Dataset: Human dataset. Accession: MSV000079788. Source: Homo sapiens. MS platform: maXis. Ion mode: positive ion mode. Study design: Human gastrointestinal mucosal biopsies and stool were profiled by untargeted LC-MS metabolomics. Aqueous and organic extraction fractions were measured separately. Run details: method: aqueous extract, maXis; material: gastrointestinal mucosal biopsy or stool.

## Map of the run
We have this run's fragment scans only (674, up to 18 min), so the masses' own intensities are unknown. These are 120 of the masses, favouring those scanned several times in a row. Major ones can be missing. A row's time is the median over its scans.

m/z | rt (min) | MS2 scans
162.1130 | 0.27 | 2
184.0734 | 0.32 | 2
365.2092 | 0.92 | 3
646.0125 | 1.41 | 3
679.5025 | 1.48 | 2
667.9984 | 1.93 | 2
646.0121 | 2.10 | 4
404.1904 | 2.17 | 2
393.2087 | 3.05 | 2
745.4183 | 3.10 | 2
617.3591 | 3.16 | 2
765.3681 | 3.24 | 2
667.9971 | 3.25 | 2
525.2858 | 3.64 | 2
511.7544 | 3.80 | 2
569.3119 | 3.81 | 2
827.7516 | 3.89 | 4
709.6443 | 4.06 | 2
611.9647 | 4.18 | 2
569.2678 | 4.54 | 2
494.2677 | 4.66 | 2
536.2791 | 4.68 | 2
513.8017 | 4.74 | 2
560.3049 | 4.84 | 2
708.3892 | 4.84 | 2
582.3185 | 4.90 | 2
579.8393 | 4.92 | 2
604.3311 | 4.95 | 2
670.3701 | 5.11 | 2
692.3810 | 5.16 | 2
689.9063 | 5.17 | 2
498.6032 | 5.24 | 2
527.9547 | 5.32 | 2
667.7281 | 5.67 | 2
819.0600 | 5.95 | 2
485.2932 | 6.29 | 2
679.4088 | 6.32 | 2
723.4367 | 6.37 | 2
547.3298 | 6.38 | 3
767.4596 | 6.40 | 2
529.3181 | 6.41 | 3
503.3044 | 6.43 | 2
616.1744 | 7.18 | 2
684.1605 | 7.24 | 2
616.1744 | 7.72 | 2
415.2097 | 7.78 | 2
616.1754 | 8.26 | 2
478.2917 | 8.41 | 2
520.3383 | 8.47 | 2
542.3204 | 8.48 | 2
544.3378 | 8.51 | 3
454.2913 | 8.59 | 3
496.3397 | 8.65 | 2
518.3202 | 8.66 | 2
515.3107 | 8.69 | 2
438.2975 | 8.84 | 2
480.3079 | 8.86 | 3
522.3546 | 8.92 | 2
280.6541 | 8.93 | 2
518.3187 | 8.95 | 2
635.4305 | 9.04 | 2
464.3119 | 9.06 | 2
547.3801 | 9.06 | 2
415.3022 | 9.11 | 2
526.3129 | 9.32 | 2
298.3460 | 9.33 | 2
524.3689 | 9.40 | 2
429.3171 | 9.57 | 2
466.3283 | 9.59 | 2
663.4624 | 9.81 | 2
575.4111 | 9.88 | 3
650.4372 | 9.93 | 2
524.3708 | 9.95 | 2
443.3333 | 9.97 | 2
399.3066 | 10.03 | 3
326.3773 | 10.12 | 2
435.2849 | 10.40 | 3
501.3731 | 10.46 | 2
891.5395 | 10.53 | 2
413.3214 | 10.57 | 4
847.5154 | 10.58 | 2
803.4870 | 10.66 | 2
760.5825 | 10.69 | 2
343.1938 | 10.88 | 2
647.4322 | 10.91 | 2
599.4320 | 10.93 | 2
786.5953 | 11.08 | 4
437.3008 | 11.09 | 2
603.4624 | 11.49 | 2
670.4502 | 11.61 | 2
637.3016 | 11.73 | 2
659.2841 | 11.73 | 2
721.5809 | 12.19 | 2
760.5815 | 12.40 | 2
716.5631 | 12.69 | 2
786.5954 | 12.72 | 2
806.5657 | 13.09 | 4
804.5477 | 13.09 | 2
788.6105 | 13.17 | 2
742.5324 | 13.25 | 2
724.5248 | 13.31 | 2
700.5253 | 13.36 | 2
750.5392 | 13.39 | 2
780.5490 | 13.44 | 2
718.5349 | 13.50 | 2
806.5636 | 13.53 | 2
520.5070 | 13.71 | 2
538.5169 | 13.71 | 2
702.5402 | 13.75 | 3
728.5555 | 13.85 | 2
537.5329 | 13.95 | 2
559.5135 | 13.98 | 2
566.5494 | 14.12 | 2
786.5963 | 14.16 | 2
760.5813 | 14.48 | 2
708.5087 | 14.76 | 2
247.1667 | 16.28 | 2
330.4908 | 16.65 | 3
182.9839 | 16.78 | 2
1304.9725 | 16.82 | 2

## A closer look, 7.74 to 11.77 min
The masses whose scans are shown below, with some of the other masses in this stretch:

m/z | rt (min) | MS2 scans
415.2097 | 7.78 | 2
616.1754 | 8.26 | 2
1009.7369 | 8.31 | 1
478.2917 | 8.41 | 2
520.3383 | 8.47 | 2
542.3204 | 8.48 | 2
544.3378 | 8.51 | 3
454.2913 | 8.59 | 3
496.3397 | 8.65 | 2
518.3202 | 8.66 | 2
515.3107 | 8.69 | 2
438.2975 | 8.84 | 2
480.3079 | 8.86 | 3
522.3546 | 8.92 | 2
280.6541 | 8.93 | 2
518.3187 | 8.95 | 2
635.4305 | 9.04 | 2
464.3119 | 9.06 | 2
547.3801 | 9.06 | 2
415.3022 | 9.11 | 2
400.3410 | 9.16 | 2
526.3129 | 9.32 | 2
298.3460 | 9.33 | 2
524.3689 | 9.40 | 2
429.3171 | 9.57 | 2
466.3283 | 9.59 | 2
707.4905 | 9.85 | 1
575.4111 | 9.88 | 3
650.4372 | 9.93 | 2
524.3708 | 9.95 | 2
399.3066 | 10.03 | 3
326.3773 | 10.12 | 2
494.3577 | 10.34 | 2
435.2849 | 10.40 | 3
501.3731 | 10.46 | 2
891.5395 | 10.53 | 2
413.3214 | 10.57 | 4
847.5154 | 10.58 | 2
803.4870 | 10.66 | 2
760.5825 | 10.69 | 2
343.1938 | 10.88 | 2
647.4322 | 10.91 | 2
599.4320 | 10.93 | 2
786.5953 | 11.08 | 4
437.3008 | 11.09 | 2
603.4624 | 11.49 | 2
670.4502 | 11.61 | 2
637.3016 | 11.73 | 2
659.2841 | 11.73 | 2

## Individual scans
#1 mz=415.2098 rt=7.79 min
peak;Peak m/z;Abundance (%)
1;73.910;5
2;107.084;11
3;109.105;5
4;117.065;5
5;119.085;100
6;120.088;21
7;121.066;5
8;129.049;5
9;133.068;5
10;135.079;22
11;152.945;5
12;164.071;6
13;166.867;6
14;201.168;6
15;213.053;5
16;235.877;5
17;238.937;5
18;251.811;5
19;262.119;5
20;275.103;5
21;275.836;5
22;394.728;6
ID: Fragments: 213.053 C13H9O3+, 135.079 C9H11O+, 119.085 C9H11+. C24H31O6+; most likely C24H30O6 as [M+H]+. No structure assigned.

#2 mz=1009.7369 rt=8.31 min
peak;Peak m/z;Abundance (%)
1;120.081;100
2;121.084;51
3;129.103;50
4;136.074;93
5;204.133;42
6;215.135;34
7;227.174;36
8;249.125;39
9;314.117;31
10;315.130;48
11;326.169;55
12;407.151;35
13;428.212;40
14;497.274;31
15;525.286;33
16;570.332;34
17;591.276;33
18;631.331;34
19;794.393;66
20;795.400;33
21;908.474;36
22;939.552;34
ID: Small ions: 129.103 C6H13N2O+, 120.081 C8H10N+. Commonly read as 120.081 (phenylalanine immonium), though other structures fit.

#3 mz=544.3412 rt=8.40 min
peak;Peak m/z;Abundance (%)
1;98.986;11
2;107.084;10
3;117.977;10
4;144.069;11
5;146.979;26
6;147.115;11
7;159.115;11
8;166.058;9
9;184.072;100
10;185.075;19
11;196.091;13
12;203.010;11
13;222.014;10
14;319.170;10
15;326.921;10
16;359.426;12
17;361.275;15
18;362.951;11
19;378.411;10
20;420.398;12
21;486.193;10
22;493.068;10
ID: Tentatively the lipid LPC 20:4 (C28H50NO7P, [M+H]+). This scan alone may not settle the call.

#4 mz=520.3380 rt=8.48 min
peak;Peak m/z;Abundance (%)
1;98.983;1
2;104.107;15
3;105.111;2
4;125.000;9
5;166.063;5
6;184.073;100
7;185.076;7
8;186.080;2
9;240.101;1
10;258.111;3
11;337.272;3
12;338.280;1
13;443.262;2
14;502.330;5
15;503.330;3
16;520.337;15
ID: Assigned ions: 184.073 C5H15NO4P+, 104.107 C5H14NO+. lysophosphatidylcholine; LPC 18:2; C26H50NO7P; [M+H]+. The chain is known only by its carbons and double bonds.

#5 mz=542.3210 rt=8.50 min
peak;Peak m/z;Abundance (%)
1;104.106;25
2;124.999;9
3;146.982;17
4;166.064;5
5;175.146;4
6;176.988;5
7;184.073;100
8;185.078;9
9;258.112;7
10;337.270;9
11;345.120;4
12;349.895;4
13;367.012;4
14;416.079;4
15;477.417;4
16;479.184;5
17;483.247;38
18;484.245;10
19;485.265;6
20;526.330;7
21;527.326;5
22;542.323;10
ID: Comes out with scan 4, and the two masses fit one molecule, C26H50NO7P, as [M+H]+ there and [M+Na]+ here. That would make the ion C26H50NNaO7P+.

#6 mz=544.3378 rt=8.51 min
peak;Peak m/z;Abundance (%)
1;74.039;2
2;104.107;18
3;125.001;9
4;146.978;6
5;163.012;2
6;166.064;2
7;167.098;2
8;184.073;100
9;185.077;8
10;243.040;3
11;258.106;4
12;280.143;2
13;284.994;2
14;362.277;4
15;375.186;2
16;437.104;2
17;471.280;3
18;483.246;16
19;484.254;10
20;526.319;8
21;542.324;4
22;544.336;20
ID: Assigned ions: 184.073 C5H15NO4P+, 104.107 C5H14NO+. Tentatively the lipid LPC 20:4 (C28H50NO7P, [M+H]+).

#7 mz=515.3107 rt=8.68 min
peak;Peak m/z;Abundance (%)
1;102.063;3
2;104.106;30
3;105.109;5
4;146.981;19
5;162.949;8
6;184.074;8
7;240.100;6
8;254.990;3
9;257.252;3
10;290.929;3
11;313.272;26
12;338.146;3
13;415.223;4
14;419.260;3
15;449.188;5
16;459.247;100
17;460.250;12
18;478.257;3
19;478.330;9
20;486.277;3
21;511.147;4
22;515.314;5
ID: Losses from the precursor: C4H8 to 459.247. Small ions: 104.106 C5H14NO+. Commonly read as 104.106 (choline), though other structures fit.

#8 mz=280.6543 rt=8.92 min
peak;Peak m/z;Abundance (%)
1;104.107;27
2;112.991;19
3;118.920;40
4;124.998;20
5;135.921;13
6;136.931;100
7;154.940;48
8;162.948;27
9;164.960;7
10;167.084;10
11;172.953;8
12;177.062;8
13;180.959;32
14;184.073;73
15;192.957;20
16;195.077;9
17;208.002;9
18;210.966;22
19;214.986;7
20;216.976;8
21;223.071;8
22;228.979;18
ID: Reads as inorganic or metal-containing ion.

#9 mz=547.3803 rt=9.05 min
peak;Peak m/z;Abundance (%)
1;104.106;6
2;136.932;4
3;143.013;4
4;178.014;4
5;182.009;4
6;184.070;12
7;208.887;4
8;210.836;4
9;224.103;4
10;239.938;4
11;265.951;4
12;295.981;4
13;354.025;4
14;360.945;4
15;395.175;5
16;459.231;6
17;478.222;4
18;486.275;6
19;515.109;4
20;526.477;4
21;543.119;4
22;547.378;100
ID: Small ions: 104.106 C5H14NO+. Commonly read as 104.106 (choline), though other structures fit.

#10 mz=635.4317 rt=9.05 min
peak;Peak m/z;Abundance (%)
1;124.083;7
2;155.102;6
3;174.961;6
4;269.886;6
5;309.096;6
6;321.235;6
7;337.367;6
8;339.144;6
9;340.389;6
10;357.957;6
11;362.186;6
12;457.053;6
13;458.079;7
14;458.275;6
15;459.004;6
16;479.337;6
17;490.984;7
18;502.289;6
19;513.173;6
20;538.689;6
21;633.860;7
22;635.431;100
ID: Best ion formula, uncertain: C31H64NaO11+. This ion alone may not settle the call.

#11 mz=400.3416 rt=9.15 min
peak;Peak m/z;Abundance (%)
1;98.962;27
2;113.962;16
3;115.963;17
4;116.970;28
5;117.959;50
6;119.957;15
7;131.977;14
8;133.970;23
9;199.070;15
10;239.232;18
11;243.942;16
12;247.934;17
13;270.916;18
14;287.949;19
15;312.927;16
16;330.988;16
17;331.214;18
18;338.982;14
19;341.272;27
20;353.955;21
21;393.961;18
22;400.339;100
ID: Best ion formula, uncertain: C23H46NO4+. Some main peaks are unassigned, so the spectrum may be mixed.

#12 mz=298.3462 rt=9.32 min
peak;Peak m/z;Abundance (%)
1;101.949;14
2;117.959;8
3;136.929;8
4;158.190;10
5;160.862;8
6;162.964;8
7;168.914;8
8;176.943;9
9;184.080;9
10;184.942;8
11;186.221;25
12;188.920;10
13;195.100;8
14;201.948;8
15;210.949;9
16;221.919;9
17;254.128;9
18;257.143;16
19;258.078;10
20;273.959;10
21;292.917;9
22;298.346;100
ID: The ion is C20H44N+.

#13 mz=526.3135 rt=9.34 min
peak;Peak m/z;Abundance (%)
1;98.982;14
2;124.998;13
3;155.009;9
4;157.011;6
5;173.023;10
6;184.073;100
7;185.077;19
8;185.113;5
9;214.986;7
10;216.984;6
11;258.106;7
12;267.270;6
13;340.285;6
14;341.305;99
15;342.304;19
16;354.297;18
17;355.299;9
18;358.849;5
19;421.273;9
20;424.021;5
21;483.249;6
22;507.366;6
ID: Peaks explained: 354.297 C21H40NO3+, 341.305 C21H41O3+, 184.073 C5H15NO4P+, 155.009 C3H8O5P+. Probably LPS 18:0, C24H48NO9P, as [M+H]+.

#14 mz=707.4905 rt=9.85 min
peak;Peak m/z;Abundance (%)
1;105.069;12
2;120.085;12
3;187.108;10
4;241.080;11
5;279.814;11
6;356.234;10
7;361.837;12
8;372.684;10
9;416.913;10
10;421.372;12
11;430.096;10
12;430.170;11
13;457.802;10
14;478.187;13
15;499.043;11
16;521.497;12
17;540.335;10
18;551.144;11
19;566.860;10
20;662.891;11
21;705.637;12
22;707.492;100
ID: Best ion formula, uncertain: C39H73NaO7P+. This ion alone may not settle the call.

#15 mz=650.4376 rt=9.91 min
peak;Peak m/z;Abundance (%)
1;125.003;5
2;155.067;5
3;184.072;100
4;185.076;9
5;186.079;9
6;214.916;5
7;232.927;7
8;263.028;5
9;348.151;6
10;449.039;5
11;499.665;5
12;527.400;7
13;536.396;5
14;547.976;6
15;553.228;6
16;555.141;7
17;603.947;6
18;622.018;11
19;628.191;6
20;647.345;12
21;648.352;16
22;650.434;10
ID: C33H65NO9P+; most likely C33H64NO9P as [M+H]+. No structure assigned.

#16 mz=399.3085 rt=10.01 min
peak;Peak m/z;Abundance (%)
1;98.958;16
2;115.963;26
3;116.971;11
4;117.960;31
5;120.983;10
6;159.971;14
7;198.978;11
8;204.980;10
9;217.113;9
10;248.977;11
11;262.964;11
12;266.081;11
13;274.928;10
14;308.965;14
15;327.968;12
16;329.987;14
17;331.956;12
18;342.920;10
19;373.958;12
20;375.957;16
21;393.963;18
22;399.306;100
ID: Best ion formula, uncertain: C21H44NaO5+. This ion alone may not settle the call. Some main peaks are unassigned, so the spectrum may be mixed.

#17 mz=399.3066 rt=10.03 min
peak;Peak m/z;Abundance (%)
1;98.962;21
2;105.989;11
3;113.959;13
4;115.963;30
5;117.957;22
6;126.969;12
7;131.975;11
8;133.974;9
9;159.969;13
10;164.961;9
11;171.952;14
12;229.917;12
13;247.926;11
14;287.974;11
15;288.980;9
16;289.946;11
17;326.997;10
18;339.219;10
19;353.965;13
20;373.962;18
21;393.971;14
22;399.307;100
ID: Best ion formula, uncertain: C21H44NaO5+. This ion alone may not settle the call. Some main peaks are unassigned, so the spectrum may be mixed.

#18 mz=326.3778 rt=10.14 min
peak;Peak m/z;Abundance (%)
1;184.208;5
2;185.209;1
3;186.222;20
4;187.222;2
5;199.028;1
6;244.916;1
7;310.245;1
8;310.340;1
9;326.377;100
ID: Tentatively Didecyl-dimethylammonium, CCCCCCCCCC[N+](C)(C)CCCCCCCCCC or a related isomer (C22H48N, [M]+). This scan alone may not settle the call.

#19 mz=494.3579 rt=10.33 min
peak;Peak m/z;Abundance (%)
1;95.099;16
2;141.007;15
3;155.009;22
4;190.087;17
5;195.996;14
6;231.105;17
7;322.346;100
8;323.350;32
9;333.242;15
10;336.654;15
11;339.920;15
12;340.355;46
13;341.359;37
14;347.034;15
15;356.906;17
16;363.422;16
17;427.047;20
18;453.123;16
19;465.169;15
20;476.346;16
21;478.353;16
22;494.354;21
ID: Losses from the precursor: H2O to 476.346. The ion is C25H53NO6P+. This scan alone may not settle the call. Some main peaks are unassigned, so the spectrum may be mixed.

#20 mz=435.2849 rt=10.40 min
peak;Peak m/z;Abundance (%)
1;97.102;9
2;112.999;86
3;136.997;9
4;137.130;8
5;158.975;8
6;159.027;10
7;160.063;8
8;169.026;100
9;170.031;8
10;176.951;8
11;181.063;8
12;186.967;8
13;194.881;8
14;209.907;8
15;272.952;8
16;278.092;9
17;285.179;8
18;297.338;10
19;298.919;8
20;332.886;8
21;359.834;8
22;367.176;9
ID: Best ion formula, uncertain: C22H44O6P+. This scan alone may not settle the call.
Ranked candidates: CCCCCCCCCCCCCCCCCC(=O)OCC(O)COP(=O)(O)OC as [M+H-H2O]+, p=13%; (4-octadecanoyloxy-3-oxobutyl)phosphonic acid, CCCCCCCCCCCCCCCCCC(=O)OCC(=O)CCP(=O)(O)O as [M+H]+, p=4%; other, p=83%

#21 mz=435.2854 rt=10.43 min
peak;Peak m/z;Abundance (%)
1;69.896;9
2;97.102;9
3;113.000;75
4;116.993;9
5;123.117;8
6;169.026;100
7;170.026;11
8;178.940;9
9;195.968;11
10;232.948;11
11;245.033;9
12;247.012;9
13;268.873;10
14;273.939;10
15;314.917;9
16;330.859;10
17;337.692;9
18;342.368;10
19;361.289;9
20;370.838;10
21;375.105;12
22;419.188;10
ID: Peaks explained: 361.289 C20H42O3P+, 169.026 C4H10O5P+, 123.117 C9H15+, 113.000 CH6O4P+. Best ion formula, uncertain: C22H44O6P+.
Ranked candidates: CCCCCCCCCCCCCCCCCC(=O)OCC(O)COP(=O)(O)OC as [M+H-H2O]+, p=7%; (4-octadecanoyloxy-3-oxobutyl)phosphonic acid, CCCCCCCCCCCCCCCCCC(=O)OCC(=O)CCP(=O)(O)O as [M+H]+, p=6%; CCC(=O)CCCCCCCCCCCCCCCOC1CP(=O)(O)OCC1O as [M+H]+, p=4%; other, p=83%

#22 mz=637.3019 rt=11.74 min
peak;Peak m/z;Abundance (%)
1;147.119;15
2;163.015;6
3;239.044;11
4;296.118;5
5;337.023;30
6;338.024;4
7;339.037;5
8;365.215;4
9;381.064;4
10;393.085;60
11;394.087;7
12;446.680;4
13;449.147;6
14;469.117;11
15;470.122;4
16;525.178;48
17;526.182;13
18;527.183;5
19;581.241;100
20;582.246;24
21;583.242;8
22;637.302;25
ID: Losses from the precursor: C4H8 to 581.241. Fragments: 581.241 C29H43O8P2+, 525.178 C25H35O8P2+, 393.085 C15H23O8P2+. Best ion formula, uncertain: C33H51O8P2+.
Ranked candidates for C33H50O8P2 [M+H]+: CC(C)(C)c1ccc(OP2(=O)OCC3(CO2)COP(=O)(Oc2ccc(C(C)(C)C)cc2C(C)(C)C)OC3)c(C(C)(C)C)c1, p=47%; other, p=53%

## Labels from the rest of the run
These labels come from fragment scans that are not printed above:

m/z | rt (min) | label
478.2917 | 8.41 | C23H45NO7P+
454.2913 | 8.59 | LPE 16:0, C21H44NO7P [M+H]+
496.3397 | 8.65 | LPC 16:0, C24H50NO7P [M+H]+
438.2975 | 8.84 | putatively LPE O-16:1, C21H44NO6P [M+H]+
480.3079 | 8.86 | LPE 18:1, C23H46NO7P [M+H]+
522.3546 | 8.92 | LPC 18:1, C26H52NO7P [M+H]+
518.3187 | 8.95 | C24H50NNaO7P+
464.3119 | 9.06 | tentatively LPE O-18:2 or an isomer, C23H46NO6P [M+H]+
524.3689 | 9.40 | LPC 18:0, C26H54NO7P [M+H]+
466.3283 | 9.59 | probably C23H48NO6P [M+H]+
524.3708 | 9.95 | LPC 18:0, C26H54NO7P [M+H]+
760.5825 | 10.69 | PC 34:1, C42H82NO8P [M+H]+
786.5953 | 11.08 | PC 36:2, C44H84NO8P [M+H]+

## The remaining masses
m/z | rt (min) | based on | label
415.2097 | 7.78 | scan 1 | probably C24H30O6 [M+H]+
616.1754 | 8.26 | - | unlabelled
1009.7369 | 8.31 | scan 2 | unlabelled
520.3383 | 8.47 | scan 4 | LPC 18:2, C26H50NO7P [M+H]+
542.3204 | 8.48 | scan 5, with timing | probably [M+Na]+ of the molecule that gives 520.3383 (LPC 18:2)
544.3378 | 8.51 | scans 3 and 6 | tentatively LPC 20:4, C28H50NO7P [M+H]+
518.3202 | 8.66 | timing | probably [M+Na]+ of the molecule that gives 496.3397 (LPC 16:0)
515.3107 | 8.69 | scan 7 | unlabelled
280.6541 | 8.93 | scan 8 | probably an inorganic or metal-containing ion
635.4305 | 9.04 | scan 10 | tentatively C31H64NaO11+
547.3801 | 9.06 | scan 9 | unlabelled
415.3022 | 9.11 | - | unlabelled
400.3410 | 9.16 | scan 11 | tentatively C23H46NO4+ (the spectrum may be mixed)
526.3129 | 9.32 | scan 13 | likely LPS 18:0, C24H48NO9P [M+H]+
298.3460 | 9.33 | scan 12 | probably C20H44N+
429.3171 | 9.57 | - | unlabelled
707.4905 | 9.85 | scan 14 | tentatively C39H73NaO7P+
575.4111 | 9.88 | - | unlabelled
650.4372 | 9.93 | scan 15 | probably C33H64NO9P [M+H]+
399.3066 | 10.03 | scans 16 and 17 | tentatively C21H44NaO5+ (the spectrum may be mixed)
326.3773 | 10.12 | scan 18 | tentatively Didecyl-dimethylammonium or an isomer, C22H48N [M]+, usually a lab contaminant
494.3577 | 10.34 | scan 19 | probably C25H53NO6P+ (the spectrum may be mixed)
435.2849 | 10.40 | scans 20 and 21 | tentatively C22H44O6P+
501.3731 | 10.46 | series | probably a PEG-type polymer or detergent, in a series 44.026 Da apart in neutral mass
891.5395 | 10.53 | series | probably a PEG-type polymer or detergent, in a series 44.026 Da apart in neutral mass
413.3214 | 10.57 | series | probably a PEG-type polymer or detergent, in a series 44.026 Da apart in neutral mass
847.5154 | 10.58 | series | probably a PEG-type polymer or detergent, in a series 44.026 Da apart in neutral mass
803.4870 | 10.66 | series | probably a PEG-type polymer or detergent, in a series 44.026 Da apart in neutral mass
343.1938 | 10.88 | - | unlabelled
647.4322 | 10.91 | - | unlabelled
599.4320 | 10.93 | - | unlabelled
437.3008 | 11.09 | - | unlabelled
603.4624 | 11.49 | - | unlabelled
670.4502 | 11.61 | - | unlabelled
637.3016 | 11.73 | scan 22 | tentatively C33H51O8P2+
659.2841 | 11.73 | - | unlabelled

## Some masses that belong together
- At 8.47 min, 2 masses probably come from one molecule, LPC 18:2 (C26H50NO7P): 520.3383 [M+H]+ and 542.3204 [M+Na]+.
- At 8.65 min, 2 masses probably come from one molecule, LPC 16:0 (C24H50NO7P): 496.3397 [M+H]+ and 518.3202 [M+Na]+.